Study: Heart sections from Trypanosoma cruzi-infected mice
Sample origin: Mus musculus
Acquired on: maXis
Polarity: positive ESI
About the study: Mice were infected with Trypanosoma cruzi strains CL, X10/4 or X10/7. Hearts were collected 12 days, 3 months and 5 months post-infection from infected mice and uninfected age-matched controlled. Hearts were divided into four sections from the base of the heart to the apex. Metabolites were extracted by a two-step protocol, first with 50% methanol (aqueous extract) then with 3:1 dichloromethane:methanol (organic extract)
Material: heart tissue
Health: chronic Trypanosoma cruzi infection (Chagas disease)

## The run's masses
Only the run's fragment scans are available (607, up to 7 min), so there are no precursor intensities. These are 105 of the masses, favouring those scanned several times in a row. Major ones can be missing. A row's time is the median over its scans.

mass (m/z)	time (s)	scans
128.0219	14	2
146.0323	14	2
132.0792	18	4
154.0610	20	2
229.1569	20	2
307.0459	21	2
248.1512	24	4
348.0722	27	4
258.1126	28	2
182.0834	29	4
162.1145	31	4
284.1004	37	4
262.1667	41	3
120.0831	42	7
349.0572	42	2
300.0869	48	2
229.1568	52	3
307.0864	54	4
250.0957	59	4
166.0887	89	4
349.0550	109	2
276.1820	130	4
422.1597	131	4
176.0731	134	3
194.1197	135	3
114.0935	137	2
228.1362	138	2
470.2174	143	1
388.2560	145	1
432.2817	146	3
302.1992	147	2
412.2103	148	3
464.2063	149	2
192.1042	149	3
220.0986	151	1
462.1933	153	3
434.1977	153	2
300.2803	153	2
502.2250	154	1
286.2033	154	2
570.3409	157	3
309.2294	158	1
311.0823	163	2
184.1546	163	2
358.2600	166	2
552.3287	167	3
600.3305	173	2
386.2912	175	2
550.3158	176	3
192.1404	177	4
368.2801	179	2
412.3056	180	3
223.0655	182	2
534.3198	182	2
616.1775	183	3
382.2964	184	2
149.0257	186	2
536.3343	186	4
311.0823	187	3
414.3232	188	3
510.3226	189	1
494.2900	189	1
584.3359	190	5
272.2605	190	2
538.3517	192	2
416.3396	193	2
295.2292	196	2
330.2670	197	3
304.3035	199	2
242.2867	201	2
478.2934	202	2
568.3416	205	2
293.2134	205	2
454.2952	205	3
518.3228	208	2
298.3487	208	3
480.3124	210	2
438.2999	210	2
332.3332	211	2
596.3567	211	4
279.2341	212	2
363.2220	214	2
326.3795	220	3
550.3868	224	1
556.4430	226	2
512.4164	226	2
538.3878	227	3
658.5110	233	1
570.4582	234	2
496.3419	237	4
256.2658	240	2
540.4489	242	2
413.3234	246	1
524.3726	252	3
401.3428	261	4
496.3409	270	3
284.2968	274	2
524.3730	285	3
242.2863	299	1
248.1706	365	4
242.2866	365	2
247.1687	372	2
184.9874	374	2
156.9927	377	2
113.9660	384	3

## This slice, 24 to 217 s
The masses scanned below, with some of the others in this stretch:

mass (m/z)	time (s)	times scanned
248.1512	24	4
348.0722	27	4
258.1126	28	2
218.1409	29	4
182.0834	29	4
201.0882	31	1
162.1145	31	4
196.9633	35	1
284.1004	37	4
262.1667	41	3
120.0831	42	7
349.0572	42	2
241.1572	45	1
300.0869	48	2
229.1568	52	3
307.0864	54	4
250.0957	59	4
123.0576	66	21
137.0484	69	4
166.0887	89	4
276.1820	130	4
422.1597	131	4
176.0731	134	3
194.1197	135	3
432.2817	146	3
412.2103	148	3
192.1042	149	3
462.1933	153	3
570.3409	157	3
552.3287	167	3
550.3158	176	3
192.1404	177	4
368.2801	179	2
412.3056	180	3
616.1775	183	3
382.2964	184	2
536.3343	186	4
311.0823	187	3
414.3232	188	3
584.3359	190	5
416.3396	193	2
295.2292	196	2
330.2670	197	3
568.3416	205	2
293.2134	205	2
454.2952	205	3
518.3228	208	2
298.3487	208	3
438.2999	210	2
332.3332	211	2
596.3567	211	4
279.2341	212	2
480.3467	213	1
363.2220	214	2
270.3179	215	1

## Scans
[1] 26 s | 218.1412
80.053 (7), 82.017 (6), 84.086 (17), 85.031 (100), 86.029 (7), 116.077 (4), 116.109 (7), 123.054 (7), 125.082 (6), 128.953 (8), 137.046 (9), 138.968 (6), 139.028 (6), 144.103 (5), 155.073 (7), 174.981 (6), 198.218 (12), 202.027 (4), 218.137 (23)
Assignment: The ion is C10H20NO4+. A better scan would help confirm this. Much of the strong signal is not assigned to this ion.

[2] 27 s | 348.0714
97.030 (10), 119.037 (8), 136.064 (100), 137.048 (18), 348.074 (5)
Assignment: [M+H]+ of C10H14N5O7P, probably adenosine 5'-monophosphate, Nc1ncnc2c1ncn2C1OC(COP(=O)(O)O)C(O)C1O. Class: Purine nucleotides.
Peaks:
- 97.030 = C5H5O2+
- 348.074 = C10H15N5O7P+ precursor
Structure candidates for C10H14N5O7P [M+H]+, most likely first:
- adenosine 5'-monophosphate, Nc1ncnc2c1ncn2C1OC(COP(=O)(O)O)C(O)C1O: 81%
- 3'-AMP, Nc1ncnc2c1ncn2C1OC(CO)C(OP(=O)(O)O)C1O: 3%
- not listed: 16%

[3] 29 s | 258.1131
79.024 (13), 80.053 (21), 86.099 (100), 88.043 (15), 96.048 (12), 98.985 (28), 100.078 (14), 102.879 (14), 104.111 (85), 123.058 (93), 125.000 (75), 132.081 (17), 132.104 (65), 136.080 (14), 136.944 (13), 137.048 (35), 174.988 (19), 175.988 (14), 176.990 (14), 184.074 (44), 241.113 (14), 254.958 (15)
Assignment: The ion is C8H21NO6P+. A better scan would help confirm this. Much of the strong signal is not assigned to this ion.

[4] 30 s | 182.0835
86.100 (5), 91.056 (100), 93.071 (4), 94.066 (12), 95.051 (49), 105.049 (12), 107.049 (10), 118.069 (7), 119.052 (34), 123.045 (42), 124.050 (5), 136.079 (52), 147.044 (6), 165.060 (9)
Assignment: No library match. No formula scored well. Precursor loses CH2O2 to 136.079. By mass alone: 94.066 C6H8N+.

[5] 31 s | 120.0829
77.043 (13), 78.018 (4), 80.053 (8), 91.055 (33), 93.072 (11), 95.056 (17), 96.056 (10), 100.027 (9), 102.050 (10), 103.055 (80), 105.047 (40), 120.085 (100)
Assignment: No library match. No formula scored well. Precursor loses NH3 to 103.055, HCN to 93.072. By mass alone: 93.072 C7H9+, 91.055 C7H7+.

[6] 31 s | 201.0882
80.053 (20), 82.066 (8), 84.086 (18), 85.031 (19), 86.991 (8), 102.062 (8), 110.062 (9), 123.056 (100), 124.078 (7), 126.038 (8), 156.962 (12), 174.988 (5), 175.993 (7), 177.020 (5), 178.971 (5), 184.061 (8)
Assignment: Likely formula C8H12N2O4 ([M+H]+, ion C8H13N2O4+). A better scan would help confirm this.
Peaks:
- 82.066 = C5H8N+
- 123.056 = C6H7N2O+ (loss of C2H6O3)
- 184.061 = C8H10NO4+ (loss of NH3)
Structure candidates for C8H12N2O4 [M+H]+, most likely first:
- Methyl n-acetyl allosamine, C=NC1=NC2C(O)C(O)C(CO)C2O1: 17%
- CC(=O)NC1NCC(C(=O)O)=CC1O: 3%
- CON1C(=O)N2CC1CCC2C(=O)O: 3%
- not listed: 77%

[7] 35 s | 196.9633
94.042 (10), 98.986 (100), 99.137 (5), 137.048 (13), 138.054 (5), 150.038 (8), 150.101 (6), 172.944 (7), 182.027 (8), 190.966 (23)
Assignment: Reads as inorganic or metal-containing ion. A better scan would help confirm this.

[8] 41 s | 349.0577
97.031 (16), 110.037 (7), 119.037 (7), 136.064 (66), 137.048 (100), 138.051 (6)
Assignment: Tentatively Inosine-5'-monophosphate, O=c1nc[nH]c2c1ncn2C1OC(COP(=O)(O)O)C(O)C1O (C10H13N4O8P, [M+H]+). Class: Purine nucleotides.
Structure candidates for C10H13N4O8P [M+H]+, most likely first:
- Inosine-5'-monophosphate, O=c1nc[nH]c2c1ncn2C1OC(COP(=O)(O)O)C(O)C1O: 67%
- not listed: 33%

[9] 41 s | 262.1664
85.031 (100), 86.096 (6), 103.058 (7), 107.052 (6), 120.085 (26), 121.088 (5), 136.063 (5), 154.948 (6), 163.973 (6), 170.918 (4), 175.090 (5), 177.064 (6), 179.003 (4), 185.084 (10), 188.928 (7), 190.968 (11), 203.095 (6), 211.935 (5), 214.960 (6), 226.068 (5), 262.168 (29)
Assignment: Tentative composition C12H24NO5+. A better scan would help confirm this. Much of the strong signal is not assigned to this ion.

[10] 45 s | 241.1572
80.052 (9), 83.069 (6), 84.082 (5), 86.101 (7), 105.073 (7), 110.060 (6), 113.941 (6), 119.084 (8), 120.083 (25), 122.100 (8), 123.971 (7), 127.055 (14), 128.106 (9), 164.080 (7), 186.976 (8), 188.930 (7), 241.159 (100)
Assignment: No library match. No formula scored well. By mass alone: 127.055 C10H7+, 84.082 C5H10N+.

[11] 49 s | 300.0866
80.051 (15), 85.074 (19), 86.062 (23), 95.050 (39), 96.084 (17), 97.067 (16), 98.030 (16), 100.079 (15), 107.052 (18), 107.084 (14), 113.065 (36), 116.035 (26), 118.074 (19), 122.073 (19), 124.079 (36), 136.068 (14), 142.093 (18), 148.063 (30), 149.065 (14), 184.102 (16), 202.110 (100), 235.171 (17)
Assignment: Tentative composition C9H19NO8P+. Much of the strong signal is not assigned to this ion.

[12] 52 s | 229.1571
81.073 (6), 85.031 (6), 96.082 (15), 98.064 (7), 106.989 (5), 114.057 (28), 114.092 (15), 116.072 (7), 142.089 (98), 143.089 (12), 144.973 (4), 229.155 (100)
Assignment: Tentative composition C11H21N2O3+. A better scan would help confirm this. Much of the strong signal is not assigned to this ion.

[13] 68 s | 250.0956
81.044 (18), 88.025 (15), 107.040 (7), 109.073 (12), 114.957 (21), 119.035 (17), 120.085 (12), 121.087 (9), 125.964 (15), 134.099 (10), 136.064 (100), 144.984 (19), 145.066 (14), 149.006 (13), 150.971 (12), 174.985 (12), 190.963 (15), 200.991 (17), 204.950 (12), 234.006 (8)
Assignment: The ion is C10H12N5O3+. A better scan would help confirm this. Much of the strong signal is not assigned to this ion.

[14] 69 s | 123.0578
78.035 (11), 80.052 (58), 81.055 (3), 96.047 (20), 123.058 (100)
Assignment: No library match. No formula scored well. Precursor loses HCN to 96.047, HNCO to 80.052, CH3NO to 78.035.

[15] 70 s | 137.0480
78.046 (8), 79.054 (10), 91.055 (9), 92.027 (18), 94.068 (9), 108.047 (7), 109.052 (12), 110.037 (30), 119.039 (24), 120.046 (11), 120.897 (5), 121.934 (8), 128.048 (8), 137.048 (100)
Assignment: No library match. No formula scored well. Precursor loses HCN to 110.037, CO to 109.052, CH3NO to 92.027. By mass alone: 91.055 C7H7+.

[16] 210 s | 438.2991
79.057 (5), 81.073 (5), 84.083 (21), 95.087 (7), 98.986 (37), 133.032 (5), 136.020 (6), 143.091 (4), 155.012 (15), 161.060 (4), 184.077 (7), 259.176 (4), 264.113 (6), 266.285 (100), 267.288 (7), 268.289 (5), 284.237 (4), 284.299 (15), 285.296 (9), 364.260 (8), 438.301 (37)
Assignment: A weak lead: LPE O-16:1, C21H44NO6P, [M+H]+.
Peaks:
- 95.087 = C7H11+
- 98.986 = H4O4P+
- 161.060 = C10H9O2+
- 266.285 = C18H36N+
- 284.237 = C20H30N+
- 364.260 = C18H39NO4P+ (loss of C3H6O2)
- 438.301 = C21H45NO6P+ precursor

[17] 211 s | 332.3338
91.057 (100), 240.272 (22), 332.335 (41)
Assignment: The ion is C23H42N+. A better scan would help confirm this. Much of the strong signal is not assigned to this ion.

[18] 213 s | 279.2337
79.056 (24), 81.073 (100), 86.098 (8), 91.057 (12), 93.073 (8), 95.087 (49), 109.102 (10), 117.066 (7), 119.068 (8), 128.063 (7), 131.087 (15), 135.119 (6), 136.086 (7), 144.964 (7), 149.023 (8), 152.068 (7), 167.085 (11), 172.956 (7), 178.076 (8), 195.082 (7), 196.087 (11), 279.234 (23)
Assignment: Tentative composition C18H31O2+. Much of the strong signal is not assigned to this ion.

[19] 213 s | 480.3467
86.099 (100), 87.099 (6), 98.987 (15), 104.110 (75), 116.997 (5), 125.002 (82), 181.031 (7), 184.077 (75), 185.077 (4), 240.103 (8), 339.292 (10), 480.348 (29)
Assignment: Likely formula C24H50NO6P ([M+H]+, ion C24H51NO6P+).

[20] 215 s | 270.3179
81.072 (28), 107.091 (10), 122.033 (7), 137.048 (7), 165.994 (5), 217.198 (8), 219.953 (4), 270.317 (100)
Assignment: Tentative composition C18H40N+. A better scan would help confirm this.

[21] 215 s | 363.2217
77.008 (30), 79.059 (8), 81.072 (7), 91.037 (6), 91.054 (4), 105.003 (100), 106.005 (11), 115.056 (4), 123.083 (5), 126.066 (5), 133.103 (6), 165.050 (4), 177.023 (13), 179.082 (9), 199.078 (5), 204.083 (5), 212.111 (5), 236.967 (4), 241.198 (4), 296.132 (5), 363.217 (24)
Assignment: Tentative composition C18H35O5S+. A better scan would help confirm this. Much of the strong signal is not assigned to this ion.

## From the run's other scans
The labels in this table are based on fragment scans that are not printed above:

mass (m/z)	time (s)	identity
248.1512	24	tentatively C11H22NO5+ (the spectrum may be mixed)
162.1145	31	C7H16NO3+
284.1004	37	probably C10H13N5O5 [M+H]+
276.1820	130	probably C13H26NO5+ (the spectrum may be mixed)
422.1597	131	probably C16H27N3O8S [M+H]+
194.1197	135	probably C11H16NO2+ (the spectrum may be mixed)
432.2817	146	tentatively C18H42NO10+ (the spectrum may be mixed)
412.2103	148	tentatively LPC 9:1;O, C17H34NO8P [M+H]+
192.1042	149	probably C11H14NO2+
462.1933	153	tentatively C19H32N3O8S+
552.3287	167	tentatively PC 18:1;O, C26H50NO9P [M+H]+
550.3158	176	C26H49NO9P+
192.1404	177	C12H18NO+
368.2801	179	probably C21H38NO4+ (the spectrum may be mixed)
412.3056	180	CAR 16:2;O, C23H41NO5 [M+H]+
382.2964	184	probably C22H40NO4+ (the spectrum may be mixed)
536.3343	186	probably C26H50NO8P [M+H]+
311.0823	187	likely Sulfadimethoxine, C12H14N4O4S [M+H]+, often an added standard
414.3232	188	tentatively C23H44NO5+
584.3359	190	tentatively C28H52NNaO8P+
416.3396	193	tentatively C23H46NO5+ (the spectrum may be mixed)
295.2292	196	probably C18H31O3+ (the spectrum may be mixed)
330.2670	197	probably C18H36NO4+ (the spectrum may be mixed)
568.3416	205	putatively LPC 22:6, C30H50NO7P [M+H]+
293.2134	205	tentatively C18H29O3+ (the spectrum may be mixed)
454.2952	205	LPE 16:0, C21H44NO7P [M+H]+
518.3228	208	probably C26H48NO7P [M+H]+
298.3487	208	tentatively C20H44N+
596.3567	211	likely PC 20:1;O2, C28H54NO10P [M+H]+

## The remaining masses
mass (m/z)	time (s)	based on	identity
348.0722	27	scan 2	likely adenosine 5'-monophosphate, C10H14N5O7P [M+H]+
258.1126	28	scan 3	probably C8H21NO6P+ (the spectrum may be mixed)
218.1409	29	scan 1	probably C10H20NO4+ (the spectrum may be mixed)
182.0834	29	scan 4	unknown
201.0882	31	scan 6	probably C8H12N2O4 [M+H]+
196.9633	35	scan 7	probably an inorganic or metal-containing ion
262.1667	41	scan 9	tentatively C12H24NO5+ (the spectrum may be mixed)
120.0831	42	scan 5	unknown
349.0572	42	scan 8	tentatively Inosine-5'-monophosphate, C10H13N4O8P [M+H]+
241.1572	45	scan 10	unknown
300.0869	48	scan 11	tentatively C9H19NO8P+ (the spectrum may be mixed)
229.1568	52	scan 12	tentatively C11H21N2O3+ (the spectrum may be mixed)
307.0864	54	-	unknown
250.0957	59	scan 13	probably C10H12N5O3+ (the spectrum may be mixed)
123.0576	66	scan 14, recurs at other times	unknown (perhaps background, or a peak's tail)
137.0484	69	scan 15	unknown
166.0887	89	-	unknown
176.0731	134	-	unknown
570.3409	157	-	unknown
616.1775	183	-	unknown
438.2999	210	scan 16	tentatively LPE O-16:1, C21H44NO6P [M+H]+
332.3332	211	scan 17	probably C23H42N+ (the spectrum may be mixed)
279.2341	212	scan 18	tentatively C18H31O2+ (the spectrum may be mixed)
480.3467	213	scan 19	probably C24H50NO6P [M+H]+
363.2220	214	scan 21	tentatively C18H35O5S+ (the spectrum may be mixed)
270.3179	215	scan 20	tentatively C18H40N+